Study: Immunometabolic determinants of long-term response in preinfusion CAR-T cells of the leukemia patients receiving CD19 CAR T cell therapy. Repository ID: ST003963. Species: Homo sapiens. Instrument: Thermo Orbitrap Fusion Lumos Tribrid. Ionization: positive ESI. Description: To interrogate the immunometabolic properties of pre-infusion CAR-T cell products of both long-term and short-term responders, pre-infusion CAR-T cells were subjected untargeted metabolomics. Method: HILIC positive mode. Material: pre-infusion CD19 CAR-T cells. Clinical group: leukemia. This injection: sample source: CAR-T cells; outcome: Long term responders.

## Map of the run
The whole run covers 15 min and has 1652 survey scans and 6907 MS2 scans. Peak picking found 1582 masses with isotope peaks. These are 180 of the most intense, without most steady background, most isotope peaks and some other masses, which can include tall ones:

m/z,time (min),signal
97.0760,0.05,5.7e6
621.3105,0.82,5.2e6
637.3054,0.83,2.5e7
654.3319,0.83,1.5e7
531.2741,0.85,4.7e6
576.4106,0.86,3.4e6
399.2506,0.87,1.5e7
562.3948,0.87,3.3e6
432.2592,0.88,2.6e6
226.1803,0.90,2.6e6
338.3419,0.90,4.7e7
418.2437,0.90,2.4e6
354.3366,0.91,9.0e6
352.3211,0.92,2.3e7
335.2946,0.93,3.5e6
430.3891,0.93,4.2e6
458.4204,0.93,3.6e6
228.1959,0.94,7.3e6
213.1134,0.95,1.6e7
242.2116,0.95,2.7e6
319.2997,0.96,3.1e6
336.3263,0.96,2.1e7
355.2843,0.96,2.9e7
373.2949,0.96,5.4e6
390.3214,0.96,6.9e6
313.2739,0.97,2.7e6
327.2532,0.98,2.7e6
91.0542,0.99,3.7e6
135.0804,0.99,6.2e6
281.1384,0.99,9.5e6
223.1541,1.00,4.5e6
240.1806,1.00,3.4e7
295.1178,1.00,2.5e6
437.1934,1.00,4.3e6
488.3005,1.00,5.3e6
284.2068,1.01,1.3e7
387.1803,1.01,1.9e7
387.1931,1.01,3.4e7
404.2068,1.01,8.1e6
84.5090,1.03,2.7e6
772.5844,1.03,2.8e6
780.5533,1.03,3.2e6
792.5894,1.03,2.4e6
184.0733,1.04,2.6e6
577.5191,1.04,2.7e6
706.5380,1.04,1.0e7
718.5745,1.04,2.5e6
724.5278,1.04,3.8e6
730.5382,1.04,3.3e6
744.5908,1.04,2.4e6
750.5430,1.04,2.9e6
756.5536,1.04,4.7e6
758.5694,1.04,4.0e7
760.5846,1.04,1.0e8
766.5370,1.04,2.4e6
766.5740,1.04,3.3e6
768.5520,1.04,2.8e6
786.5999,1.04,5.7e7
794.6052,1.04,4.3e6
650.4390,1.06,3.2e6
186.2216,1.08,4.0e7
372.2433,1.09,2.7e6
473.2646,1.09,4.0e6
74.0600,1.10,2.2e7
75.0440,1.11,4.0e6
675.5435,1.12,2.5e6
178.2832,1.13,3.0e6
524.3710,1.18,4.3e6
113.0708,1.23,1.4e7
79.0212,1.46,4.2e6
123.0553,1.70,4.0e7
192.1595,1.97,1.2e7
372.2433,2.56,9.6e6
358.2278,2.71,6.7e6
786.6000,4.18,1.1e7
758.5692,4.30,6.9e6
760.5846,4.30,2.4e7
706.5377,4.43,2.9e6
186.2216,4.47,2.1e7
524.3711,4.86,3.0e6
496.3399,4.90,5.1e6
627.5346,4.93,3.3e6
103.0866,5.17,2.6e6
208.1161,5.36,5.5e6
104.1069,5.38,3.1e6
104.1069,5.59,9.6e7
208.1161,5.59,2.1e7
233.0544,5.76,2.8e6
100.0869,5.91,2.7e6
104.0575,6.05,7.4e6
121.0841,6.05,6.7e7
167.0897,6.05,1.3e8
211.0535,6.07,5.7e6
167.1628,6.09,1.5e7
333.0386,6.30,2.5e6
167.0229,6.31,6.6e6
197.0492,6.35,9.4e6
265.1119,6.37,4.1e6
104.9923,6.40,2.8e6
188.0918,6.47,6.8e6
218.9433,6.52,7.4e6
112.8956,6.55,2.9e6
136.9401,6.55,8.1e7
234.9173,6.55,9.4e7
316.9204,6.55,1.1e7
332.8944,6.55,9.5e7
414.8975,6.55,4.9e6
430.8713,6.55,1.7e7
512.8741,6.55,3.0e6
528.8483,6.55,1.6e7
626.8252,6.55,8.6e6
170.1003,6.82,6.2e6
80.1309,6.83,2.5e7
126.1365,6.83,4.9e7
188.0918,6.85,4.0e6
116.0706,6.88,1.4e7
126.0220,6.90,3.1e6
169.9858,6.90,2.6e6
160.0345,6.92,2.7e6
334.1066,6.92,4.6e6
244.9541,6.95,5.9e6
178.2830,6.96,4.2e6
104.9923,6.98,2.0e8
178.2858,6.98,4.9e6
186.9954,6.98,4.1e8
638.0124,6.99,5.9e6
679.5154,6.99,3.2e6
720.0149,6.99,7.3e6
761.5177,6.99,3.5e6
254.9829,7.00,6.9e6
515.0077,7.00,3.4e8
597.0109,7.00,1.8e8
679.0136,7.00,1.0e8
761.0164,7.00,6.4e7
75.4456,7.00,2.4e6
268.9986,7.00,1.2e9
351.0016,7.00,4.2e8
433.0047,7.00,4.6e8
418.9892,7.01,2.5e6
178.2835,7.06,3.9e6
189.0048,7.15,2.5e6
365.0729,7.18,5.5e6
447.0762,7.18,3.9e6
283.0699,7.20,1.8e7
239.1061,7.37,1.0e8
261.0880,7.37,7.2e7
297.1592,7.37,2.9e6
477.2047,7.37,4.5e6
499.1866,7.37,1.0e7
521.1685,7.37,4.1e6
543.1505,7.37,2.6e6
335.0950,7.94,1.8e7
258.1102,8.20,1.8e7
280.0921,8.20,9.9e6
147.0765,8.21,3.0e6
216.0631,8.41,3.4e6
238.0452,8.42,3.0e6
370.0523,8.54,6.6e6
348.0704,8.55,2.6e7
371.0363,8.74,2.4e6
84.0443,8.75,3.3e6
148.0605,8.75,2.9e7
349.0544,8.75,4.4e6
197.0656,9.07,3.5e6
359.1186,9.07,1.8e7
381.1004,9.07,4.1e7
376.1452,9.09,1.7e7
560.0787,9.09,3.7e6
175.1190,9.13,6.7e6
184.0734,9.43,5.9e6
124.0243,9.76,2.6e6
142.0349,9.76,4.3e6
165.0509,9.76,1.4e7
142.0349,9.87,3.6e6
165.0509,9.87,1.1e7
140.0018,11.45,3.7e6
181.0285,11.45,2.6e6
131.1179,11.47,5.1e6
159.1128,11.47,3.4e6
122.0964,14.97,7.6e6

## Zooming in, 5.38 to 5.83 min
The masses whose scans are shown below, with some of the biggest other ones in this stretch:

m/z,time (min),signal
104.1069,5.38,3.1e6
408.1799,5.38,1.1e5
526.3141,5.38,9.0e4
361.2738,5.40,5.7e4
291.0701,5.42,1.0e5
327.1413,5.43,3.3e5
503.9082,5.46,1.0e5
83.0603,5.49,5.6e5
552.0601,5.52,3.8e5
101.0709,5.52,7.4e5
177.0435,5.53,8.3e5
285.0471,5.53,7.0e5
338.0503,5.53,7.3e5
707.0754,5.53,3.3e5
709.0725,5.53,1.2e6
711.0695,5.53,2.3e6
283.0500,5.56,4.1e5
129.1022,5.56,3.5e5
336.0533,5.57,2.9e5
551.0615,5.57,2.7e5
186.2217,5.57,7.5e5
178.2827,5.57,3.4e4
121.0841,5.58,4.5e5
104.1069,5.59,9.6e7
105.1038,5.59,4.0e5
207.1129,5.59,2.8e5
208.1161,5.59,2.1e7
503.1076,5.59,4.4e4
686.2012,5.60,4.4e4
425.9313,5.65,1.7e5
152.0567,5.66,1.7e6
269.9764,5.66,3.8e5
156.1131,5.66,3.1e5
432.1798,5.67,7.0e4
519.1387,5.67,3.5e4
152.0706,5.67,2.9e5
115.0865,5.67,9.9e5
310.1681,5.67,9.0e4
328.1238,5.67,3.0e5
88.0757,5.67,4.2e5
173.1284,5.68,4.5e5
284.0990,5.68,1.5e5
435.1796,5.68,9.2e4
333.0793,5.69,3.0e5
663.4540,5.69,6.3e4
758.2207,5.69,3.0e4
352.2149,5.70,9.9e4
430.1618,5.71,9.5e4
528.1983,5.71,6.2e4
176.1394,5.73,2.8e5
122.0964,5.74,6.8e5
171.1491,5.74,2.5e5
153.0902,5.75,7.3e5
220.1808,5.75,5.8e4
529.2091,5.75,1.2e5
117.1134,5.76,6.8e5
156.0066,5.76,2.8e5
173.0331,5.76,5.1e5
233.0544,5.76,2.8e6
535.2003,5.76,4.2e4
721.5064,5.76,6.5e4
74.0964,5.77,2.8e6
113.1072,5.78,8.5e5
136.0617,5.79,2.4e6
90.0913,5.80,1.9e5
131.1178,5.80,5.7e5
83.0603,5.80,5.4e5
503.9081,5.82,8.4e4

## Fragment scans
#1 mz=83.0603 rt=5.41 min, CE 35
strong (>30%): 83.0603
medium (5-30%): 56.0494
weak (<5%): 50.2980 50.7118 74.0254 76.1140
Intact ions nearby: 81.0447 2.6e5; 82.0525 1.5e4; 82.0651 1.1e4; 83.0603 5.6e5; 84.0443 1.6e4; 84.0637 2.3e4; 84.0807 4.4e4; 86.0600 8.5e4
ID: Tentative composition C4H7N2+.

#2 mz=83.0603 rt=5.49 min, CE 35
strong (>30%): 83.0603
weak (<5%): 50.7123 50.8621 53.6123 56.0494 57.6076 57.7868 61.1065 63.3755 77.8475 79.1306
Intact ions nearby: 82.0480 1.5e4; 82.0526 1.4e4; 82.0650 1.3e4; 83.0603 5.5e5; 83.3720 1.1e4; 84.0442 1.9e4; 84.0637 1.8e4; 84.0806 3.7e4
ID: The ion is C4H7N2+. A better scan would help confirm this.

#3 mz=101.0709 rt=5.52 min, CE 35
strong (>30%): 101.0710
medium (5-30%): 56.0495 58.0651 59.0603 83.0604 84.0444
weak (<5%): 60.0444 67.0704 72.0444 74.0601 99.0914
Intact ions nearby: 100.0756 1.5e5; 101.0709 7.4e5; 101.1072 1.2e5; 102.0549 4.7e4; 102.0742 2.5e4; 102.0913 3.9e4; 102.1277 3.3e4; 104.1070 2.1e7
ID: C4H9N2O+; most likely C4H8N2O as [M+H]+. No structure assigned.
Assigned peaks:
  56.0495 C3H6N+ (loss of CH3NO)
  58.0651 C3H8N+ (loss of HNCO)
  59.0603 C2H7N2+ (loss of C2H2O)
  60.0444 C2H6NO+ (loss of C2H3N)
  72.0444 C3H6NO+ (loss of CH3N)
  83.0604 C4H7N2+ (loss of H2O)
  84.0444 C4H6NO+ (loss of NH3)
  101.0710 C4H9N2O+ (precursor)

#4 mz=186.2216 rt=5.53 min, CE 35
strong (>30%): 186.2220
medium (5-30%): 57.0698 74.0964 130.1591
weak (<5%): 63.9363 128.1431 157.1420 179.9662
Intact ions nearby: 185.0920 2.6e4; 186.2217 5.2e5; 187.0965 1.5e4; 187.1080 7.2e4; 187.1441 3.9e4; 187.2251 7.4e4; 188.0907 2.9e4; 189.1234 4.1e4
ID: The ion is C12H28N+. Likely class: Organonitrogen compounds.
Assigned peaks:
  57.0698 C4H9+
  74.0964 C4H12N+
  128.1431 C8H18N+ (loss of C4H10)
  130.1591 C8H20N+ (loss of C4H8)
  186.2220 C12H28N+ (precursor)

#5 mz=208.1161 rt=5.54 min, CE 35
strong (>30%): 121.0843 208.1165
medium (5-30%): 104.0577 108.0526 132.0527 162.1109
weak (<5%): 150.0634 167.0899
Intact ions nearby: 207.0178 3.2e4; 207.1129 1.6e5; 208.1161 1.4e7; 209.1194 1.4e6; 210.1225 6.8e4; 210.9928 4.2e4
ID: The ion is C11H15N2O2+. The selected precursor is its M+1 isotope peak.

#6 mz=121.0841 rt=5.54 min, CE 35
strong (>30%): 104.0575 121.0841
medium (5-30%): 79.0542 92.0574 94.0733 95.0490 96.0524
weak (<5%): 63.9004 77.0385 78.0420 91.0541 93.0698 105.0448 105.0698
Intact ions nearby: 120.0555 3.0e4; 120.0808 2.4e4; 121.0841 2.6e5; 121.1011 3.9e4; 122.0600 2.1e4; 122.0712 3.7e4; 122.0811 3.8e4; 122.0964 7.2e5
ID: Losses from the precursor: NH3 to 104.0575, HCN to 94.0733. No confident formula. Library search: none.

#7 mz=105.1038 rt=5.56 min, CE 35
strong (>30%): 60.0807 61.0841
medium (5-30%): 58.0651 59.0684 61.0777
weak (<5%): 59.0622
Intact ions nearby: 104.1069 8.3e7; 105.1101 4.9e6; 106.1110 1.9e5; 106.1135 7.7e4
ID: By mass alone: 60.0807 C3H10N+, 58.0651 C3H8N+. No confident formula. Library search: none. The spectrum may be mixed.

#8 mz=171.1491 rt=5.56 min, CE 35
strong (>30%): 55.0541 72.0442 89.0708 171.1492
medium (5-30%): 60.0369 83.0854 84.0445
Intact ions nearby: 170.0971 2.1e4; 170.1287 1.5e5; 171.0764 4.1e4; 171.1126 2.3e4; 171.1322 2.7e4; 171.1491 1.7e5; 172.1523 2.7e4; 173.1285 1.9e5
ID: C9H19N2O+; most likely C9H18N2O as [M+H]+. No structure assigned.
Assigned peaks:
  55.0541 C4H7+
  72.0442 C3H6NO+ (loss of C6H13N)
  83.0854 C6H11+ (loss of C3H8N2O)
  84.0445 C4H6NO+ (loss of C5H13N)
  89.0708 C3H9N2O+ (loss of C6H10)
  171.1492 C9H19N2O+ (precursor)
Candidates for C9H18N2O [M+H]+, with the chance of each:
  3-Cyclohexyl-1,1-dimethylurea, CN(C)C(=O)NC1CCCCC1 0.14
  other 0.86

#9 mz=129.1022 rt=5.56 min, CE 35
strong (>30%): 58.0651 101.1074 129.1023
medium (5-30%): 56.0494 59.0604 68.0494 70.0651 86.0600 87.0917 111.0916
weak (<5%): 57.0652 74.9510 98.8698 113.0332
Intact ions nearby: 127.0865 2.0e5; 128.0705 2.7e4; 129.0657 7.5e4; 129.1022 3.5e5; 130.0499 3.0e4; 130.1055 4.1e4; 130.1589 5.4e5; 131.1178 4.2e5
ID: C6H13N2O+; most likely C6H12N2O as [M+H]+. No structure assigned.
Assigned peaks:
  56.0494 C3H6N+ (loss of C3H7NO)
  58.0651 C3H8N+ (loss of C3H5NO)
  59.0604 C2H7N2+ (loss of C4H6O)
  68.0494 C4H6N+ (loss of C2H7NO)
  70.0651 C4H8N+ (loss of C2H5NO)
  86.0600 C4H8NO+ (loss of C2H5N)
  87.0917 C4H11N2+ (loss of C2H2O)
  101.1074 C5H13N2+ (loss of CO)
  111.0916 C6H11N2+ (loss of H2O)
  129.1023 C6H13N2O+ (precursor)
Candidates for C6H12N2O [M+H]+, with the chance of each:
  4-methylpiperazine-1-carbaldehyde, CN1CCN(C=O)CC1 0.35
  1-Acetylpiperazine, CC(=O)N1CCNCC1 0.04
  other 0.61

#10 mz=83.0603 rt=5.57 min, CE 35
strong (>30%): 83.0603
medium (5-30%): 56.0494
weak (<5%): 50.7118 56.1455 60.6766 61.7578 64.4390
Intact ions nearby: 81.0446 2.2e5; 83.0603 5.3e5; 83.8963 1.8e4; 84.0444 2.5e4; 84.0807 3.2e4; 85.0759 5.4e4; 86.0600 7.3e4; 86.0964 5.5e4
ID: The ion is C4H7N2+. A better scan would help confirm this.

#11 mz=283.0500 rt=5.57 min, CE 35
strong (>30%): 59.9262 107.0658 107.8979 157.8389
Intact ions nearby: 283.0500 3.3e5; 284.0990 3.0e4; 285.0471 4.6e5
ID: Reads as inorganic or metal-containing ion.

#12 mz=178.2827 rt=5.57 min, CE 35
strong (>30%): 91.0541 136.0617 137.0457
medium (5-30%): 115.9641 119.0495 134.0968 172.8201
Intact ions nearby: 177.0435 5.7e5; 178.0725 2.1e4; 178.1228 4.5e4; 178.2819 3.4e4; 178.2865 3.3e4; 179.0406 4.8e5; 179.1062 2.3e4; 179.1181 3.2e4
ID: No confident formula. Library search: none. The spectrum may be mixed.

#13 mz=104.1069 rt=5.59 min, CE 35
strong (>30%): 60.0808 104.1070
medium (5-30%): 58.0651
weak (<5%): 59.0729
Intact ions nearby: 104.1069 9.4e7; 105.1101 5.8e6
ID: [M]+ of C5H14NO, probably Choline, C[N+](C)(C)CCO.
Assigned peaks:
  58.0651 C3H8N+ dimethyliminium
  60.0808 C3H10N+ protonated trimethylamine
  104.1070 C5H14NO+ (precursor)
Candidates for C5H14NO [M]+, with the chance of each:
  Choline, C[N+](C)(C)CCO 0.72
  other 0.28

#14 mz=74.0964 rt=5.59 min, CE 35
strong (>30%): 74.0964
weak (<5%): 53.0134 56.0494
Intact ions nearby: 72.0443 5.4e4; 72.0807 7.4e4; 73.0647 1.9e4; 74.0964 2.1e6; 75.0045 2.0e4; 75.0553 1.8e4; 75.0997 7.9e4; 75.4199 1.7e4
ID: Tentative composition C4H12N+. A better scan would help confirm this.

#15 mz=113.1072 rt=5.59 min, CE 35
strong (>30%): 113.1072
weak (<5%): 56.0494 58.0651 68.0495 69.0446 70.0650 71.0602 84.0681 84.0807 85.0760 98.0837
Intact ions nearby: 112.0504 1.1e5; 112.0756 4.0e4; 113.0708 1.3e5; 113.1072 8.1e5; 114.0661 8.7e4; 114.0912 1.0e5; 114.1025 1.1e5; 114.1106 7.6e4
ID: Formula C6H12N2, ion [M+H]+. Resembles 1,4-Diazabicyclo[2.2.2]octane (C1CN2CCN1CC2) but not peak for peak; possibly an isomer.
Assigned peaks:
  56.0494 C3H6N+ (loss of C3H7N)
  58.0651 C3H8N+ (loss of C3H5N)
  70.0650 C4H8N+ (loss of C2H5N)
  84.0807 C5H10N+ (loss of CH3N)
  113.1072 C6H13N2+ (precursor)

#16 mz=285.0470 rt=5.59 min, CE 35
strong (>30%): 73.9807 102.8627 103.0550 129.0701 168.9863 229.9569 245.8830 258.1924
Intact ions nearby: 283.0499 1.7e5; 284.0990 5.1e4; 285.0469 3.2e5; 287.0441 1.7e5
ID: Reads as inorganic or metal-containing ion.

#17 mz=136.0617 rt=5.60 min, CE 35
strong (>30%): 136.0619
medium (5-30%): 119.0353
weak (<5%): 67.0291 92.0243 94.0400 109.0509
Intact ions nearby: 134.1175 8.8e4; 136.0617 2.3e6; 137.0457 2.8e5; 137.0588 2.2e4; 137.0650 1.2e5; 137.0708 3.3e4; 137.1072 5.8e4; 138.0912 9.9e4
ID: Neutral formula C5H5N5 ([M+H]+); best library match Adenine, SMILES Nc1ncnc2[nH]cnc12. Isomers are not excluded.
Assigned peaks:
  67.0291 C3H3N2+ (loss of C2H3N3)
  92.0243 C4H2N3+ (loss of CH4N2)
  94.0400 C4H4N3+ (loss of CH2N2)
  109.0509 C4H5N4+ (loss of HCN)
  119.0353 C5H3N4+ (loss of NH3)
  136.0619 C5H6N5+ (precursor)

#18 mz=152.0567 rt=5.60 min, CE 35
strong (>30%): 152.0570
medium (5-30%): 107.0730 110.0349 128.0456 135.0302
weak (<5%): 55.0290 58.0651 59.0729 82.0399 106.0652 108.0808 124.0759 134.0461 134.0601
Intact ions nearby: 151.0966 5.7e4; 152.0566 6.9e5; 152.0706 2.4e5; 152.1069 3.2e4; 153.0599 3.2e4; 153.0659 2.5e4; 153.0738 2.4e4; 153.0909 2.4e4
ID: The ion is C5H6N5O+. Likely class: Imidazopyrimidines.
Assigned peaks:
  55.0290 C2H3N2+ (loss of C3H3N3O)
  82.0399 C3H4N3+ (loss of C2H2N2O)
  110.0349 C4H4N3O+ (loss of CH2N2)
  134.0461 C5H4N5+ (loss of H2O)
  135.0302 C5H3N4O+ (loss of NH3)
  152.0570 C5H6N5O+ (precursor)

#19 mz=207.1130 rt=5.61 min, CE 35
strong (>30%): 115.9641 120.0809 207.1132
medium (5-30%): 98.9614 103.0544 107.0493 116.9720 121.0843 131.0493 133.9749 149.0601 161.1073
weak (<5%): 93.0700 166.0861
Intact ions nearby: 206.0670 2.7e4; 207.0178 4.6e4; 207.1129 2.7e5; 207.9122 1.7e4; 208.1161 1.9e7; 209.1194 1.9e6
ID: Losses from the precursor: CH2O2 to 161.1073. By mass alone: 161.1073 C10H13N2+, 120.0809 C8H10N+, 107.0493 C7H7O+, 103.0544 C8H7+. No confident formula. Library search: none.

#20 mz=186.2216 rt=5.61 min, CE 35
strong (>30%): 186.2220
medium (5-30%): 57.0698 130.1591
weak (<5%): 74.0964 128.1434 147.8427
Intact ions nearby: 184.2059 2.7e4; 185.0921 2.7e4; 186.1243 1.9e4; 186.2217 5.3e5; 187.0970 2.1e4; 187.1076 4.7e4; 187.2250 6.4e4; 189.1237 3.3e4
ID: The ion is C12H28N+. Likely class: Organonitrogen compounds.
Assigned peaks:
  57.0698 C4H9+
  74.0964 C4H12N+
  128.1434 C8H18N+ (loss of C4H10)
  130.1591 C8H20N+ (loss of C4H8)
  186.2220 C12H28N+ (precursor)

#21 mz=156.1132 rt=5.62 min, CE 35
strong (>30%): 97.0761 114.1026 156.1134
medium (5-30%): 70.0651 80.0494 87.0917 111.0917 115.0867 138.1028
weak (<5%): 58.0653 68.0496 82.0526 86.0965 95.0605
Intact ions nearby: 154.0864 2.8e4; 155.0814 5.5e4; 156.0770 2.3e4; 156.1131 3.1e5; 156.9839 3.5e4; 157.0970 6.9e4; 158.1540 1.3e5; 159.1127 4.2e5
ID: The ion is C7H14N3O+.
Assigned peaks:
  58.0653 C3H8N+ (loss of C4H6N2O)
  68.0496 C4H6N+ (loss of C3H8N2O)
  70.0651 C4H8N+ (loss of C3H6N2O)
  80.0494 C5H6N+ (loss of C2H8N2O)
  86.0965 C5H12N+ (loss of C2H2N2O)
  87.0917 C4H11N2+ (loss of C3H3NO)
  95.0605 C5H7N2+ (loss of C2H7NO)
  97.0761 C5H9N2+ (loss of C2H5NO)
  111.0917 C6H11N2+ (loss of CH3NO)
  114.1026 C5H12N3+ (loss of C2H2O)
  115.0867 C5H11N2O+ (loss of C2H3N)
  138.1028 C7H12N3+ (loss of H2O)
  156.1134 C7H14N3O+ (precursor)

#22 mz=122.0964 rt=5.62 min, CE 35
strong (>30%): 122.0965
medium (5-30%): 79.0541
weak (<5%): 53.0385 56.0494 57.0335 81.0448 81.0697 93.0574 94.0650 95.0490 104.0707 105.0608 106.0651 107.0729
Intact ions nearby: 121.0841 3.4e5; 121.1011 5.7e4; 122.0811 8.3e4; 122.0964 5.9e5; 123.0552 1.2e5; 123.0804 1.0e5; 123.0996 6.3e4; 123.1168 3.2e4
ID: The ion is C8H12N+.
Assigned peaks:
  53.0385 C4H5+ (loss of C4H7N)
  56.0494 C3H6N+ (loss of C5H6)
  79.0541 C6H7+ (loss of C2H5N)
  81.0697 C6H9+ (loss of C2H3N)
  93.0574 C6H7N+•
  94.0650 C6H8N+ (loss of C2H4)
  106.0651 C7H8N+ (loss of CH4)
  107.0729 C7H9N+•
  122.0965 C8H12N+ (precursor)

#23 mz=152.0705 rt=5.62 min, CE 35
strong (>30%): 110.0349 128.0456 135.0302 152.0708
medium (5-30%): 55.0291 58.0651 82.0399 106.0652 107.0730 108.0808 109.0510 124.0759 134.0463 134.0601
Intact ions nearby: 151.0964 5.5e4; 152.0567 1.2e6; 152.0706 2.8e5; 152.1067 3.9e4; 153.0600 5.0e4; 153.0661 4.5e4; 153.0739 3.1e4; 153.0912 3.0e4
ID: C8H10NO2+; most likely C8H9NO2 as [M+H]+. No structure assigned. The spectrum may be mixed.

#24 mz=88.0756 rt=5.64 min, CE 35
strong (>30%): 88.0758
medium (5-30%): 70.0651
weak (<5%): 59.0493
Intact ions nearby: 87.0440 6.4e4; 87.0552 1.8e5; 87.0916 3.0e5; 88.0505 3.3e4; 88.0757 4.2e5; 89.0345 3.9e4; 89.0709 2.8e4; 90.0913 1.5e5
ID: The ion is C4H10NO+. A better scan would help confirm this.
Assigned peaks:
  59.0493 C3H7O+ (loss of CH3N)
  70.0651 C4H8N+ (loss of H2O)
  88.0758 C4H10NO+ (precursor)
Candidates for C4H9NO [M+H]+, with the chance of each:
  1,2-dimethylaziridin-2-ol, CN1CC1(C)O 0.11
  2-(1-Aziridinyl)ethanol, OCCN1CC1 0.09
  (1-methylaziridin-2-yl)methanol, CN1CC1CO 0.07
  other 0.73

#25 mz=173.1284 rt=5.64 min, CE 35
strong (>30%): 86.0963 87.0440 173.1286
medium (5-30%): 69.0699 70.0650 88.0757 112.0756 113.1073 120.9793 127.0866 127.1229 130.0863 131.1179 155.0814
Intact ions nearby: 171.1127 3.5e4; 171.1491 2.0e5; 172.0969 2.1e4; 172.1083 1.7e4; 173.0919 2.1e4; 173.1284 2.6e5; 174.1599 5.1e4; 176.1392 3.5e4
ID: C8H17N2O2+; most likely C8H16N2O2 as [M+H]+. No structure assigned.
Assigned peaks:
  69.0699 C5H9+
  70.0650 C4H8N+
  86.0963 C5H12N+ (loss of C3H5NO2)
  87.0440 C4H7O2+ (loss of C4H10N2)
  88.0757 C4H10NO+ (loss of C4H7NO)
  112.0756 C6H10NO+ (loss of C2H7NO)
  113.1073 C6H13N2+ (loss of C2H4O2)
  127.0866 C6H11N2O+ (loss of C2H6O)
  127.1229 C7H15N2+ (loss of CH2O2)
  130.0863 C6H12NO2+ (loss of C2H5N)
  131.1179 C6H15N2O+ (loss of C2H2O)
  173.1286 C8H17N2O2+ (precursor)
Candidates for C8H16N2O2 [M+H]+, with the chance of each:
  CC(=O)C(=O)NCCCCCN (in silico) 0.13
  N-(5-formamidopentyl)acetamide, CC(=O)NCCCCCNC=O (in silico) 0.05
  1-[4-(2-hydroxyethyl)piperazin-1-yl]ethanone, CC(=O)N1CCN(CCO)CC1 0.03
  other 0.79

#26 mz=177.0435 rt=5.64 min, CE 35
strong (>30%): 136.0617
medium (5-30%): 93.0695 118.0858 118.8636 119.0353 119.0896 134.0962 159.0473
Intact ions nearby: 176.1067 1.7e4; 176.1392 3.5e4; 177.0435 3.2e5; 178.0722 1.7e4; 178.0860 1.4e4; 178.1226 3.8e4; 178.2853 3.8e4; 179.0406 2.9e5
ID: No confident formula. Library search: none.

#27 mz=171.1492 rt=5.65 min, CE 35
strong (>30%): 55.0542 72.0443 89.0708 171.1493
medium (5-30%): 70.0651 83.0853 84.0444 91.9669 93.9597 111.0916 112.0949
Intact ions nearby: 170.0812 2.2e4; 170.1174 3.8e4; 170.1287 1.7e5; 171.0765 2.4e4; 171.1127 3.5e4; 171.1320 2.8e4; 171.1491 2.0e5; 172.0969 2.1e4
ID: C9H19N2O+; most likely C9H18N2O as [M+H]+. No structure assigned.
Assigned peaks:
  55.0542 C4H7+
  70.0651 C4H8N+
  72.0443 C3H6NO+ (loss of C6H13N)
  83.0853 C6H11+ (loss of C3H8N2O)
  84.0444 C4H6NO+ (loss of C5H13N)
  89.0708 C3H9N2O+ (loss of C6H10)
  111.0916 C6H11N2+ (loss of C3H8O)
  171.1493 C9H19N2O+ (precursor)
Candidates for C9H18N2O [M+H]+, with the chance of each:
  3-Cyclohexyl-1,1-dimethylurea, CN(C)C(=O)NC1CCCCC1 0.14
  other 0.86

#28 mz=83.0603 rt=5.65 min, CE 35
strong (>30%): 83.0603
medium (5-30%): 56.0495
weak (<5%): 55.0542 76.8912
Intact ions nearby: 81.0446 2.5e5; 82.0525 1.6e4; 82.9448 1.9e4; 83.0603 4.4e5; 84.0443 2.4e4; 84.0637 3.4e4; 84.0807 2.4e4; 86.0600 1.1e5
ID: The ion is C4H7N2+. May be an in-source fragment.
Assigned peaks:
  56.0495 C3H6N+ (loss of HCN)
  83.0603 C4H7N2+ (precursor)

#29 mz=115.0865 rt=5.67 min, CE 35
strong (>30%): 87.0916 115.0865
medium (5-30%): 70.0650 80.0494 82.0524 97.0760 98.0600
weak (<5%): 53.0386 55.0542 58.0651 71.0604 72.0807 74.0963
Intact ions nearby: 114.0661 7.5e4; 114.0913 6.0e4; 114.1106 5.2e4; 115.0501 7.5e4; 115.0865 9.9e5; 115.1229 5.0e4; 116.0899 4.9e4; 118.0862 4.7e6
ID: The ion is C5H11N2O+.
Assigned peaks:
  53.0386 C4H5+ (loss of CH6N2O)
  55.0542 C4H7+ (loss of CH4N2O)
  58.0651 C3H8N+ (loss of C2H3NO)
  70.0650 C4H8N+ (loss of CH3NO)
  71.0604 C3H7N2+ (loss of C2H4O)
  80.0494 C5H6N+ (loss of H2O + NH3)
  87.0916 C4H11N2+ (loss of CO)
  97.0760 C5H9N2+ (loss of H2O)
  98.0600 C5H8NO+ (loss of NH3)
  115.0865 C5H11N2O+ (precursor)

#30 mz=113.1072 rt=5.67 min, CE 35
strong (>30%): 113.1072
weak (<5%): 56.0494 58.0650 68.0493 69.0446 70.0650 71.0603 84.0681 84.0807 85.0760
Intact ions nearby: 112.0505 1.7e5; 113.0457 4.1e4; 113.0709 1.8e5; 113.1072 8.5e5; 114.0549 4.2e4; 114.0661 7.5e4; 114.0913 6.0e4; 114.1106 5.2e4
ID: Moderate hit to 1,4-Diazabicyclo[2.2.2]octane, C1CN2CCN1CC2; C6H12N2 as [M+H]+. The formula is firmer than the structure.
Assigned peaks:
  56.0494 C3H6N+ (loss of C3H7N)
  58.0650 C3H8N+ (loss of C3H5N)
  70.0650 C4H8N+ (loss of C2H5N)
  84.0807 C5H10N+ (loss of CH3N)
  113.1072 C6H13N2+ (precursor)

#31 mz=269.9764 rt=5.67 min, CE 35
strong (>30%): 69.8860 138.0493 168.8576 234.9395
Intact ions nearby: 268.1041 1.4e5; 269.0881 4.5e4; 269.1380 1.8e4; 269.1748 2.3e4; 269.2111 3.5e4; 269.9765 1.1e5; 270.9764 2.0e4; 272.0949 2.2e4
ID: Reads as inorganic or metal-containing ion.

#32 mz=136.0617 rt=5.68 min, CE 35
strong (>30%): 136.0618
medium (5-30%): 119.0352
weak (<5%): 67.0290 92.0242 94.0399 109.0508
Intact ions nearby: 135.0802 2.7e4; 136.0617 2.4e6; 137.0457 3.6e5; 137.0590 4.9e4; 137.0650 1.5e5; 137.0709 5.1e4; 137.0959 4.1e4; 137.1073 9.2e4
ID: C5H5N5, seen as [M+H]+. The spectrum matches Adenine, Nc1ncnc2[nH]cnc12 (MSI level 2). A positional isomer or stereoisomer could give the same spectrum.
Assigned peaks:
  67.0290 C3H3N2+ (loss of C2H3N3)
  92.0242 C4H2N3+ (loss of CH4N2)
  94.0399 C4H4N3+ (loss of CH2N2)
  109.0508 C4H5N4+ (loss of HCN)
  119.0352 C5H3N4+ (loss of NH3)
  136.0618 C5H6N5+ (precursor)

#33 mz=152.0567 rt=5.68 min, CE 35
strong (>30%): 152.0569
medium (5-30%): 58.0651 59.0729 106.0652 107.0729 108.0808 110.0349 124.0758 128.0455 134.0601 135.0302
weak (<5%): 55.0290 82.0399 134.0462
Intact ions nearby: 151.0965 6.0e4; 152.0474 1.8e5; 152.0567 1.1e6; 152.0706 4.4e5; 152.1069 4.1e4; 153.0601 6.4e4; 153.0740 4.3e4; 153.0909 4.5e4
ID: The ion is C5H6N5O+.

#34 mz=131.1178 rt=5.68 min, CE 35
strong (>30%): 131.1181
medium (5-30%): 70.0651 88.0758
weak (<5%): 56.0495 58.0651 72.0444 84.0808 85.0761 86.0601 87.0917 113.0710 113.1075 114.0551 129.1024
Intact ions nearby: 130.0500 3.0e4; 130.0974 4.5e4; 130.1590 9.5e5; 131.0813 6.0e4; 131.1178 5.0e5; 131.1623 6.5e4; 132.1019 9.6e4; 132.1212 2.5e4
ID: Formula C6H14N2O, ion [M+H]+. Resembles 1-Piperazineethanol (OCCN1CCNCC1) but not peak for peak; possibly an isomer.
Assigned peaks:
  56.0495 C3H6N+ (loss of C3H9NO)
  58.0651 C3H8N+ (loss of C3H7NO)
  70.0651 C4H8N+ (loss of C2H7NO)
  84.0808 C5H10N+ (loss of CH5NO)
  88.0758 C4H10NO+ (loss of C2H5N)
  113.1075 C6H13N2+ (loss of H2O)
  131.1181 C6H15N2O+ (precursor)

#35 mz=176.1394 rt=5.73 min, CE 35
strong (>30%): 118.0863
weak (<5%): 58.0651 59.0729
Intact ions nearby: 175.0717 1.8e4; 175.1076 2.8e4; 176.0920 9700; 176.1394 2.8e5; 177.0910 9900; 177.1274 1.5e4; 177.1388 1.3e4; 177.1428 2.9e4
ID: Tentative composition C7H18N3O2+.
Assigned peaks:
  58.0651 C3H8N+
  118.0863 C5H12NO2+ (loss of C2H6N2)

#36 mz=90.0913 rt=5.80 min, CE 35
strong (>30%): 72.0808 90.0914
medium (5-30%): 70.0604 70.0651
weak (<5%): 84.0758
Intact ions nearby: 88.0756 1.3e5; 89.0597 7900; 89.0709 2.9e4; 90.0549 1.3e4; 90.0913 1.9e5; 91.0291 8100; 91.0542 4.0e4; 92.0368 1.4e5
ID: C4H12NO+; most likely C4H11NO as [M+H]+. No structure assigned.
Assigned peaks:
  72.0808 C4H10N+ (loss of H2O)
  90.0914 C4H12NO+ (precursor)
Candidates for C4H11NO [M+H]+, with the chance of each:
  Dimethylethanolamine, CN(C)CCO 0.21
  other 0.79

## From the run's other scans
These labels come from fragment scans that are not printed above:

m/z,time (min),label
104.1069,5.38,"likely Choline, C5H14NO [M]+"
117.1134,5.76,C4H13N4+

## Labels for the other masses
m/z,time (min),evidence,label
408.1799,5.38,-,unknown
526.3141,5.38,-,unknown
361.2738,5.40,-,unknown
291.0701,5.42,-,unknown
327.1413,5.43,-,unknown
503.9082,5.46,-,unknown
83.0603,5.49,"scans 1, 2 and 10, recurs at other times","tentatively C4H7N2+ (perhaps background, or a peak's tail)"
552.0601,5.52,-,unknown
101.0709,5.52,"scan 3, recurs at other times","probably C4H8N2O [M+H]+ (perhaps background, or a peak's tail)"
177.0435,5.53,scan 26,unknown
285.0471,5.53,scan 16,probably an inorganic or metal-containing ion
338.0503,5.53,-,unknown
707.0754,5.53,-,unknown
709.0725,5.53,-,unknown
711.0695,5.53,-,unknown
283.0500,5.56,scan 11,probably an inorganic or metal-containing ion
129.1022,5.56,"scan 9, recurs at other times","probably C6H12N2O [M+H]+ (perhaps background, or a peak's tail)"
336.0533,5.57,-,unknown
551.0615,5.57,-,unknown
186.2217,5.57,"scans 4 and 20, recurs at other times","C12H28N+ (perhaps background, or a peak's tail)"
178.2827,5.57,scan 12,unknown
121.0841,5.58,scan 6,unknown
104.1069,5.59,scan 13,"likely Choline, C5H14NO [M]+"
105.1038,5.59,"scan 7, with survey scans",probably an isotope peak of 104.1069
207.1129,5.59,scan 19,unknown
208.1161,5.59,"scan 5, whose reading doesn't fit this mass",unknown
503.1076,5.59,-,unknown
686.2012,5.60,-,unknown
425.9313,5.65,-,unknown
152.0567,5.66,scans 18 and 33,C5H6N5O+
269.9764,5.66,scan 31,probably an inorganic or metal-containing ion
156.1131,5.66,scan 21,C7H14N3O+
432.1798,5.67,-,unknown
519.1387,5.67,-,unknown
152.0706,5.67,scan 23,probably C8H9NO2 [M+H]+ (the spectrum may be mixed)
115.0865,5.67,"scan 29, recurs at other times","C5H11N2O+ (perhaps background, or a peak's tail)"
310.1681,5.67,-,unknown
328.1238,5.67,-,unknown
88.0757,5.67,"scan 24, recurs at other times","probably C4H10NO+ (perhaps background, or a peak's tail)"
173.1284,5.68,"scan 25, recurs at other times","probably C8H16N2O2 [M+H]+ (perhaps background, or a peak's tail)"
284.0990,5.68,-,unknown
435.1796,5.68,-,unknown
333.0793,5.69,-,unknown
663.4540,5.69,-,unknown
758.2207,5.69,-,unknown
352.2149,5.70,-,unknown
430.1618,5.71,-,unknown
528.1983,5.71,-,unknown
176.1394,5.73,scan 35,tentatively C7H18N3O2+
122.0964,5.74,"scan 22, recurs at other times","C8H12N+ (perhaps background, or a peak's tail)"
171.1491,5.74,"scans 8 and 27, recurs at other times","probably C9H18N2O [M+H]+ (perhaps background, or a peak's tail)"
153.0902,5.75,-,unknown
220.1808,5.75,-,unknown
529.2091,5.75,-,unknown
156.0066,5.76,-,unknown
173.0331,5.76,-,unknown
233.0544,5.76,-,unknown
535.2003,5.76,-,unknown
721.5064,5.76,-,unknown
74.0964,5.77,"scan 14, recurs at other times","tentatively C4H12N+ (perhaps background, or a peak's tail)"
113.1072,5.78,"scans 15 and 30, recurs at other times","tentatively 1,4-Diazabicyclo[2.2.2]octane or an isomer, C6H12N2 [M+H]+, usually a lab contaminant (perhaps background, or a peak's tail)"
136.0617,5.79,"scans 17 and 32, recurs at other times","putatively Adenine, C5H5N5 [M+H]+ (perhaps background, or a peak's tail)"
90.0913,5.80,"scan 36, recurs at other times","probably C4H11NO [M+H]+ (perhaps background, or a peak's tail)"
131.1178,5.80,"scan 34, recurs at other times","tentatively 1-Piperazineethanol or an isomer, C6H14N2O [M+H]+, usually a lab contaminant (perhaps background, or a peak's tail)"
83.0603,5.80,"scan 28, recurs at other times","C4H7N2+ (perhaps background, or a peak's tail)"
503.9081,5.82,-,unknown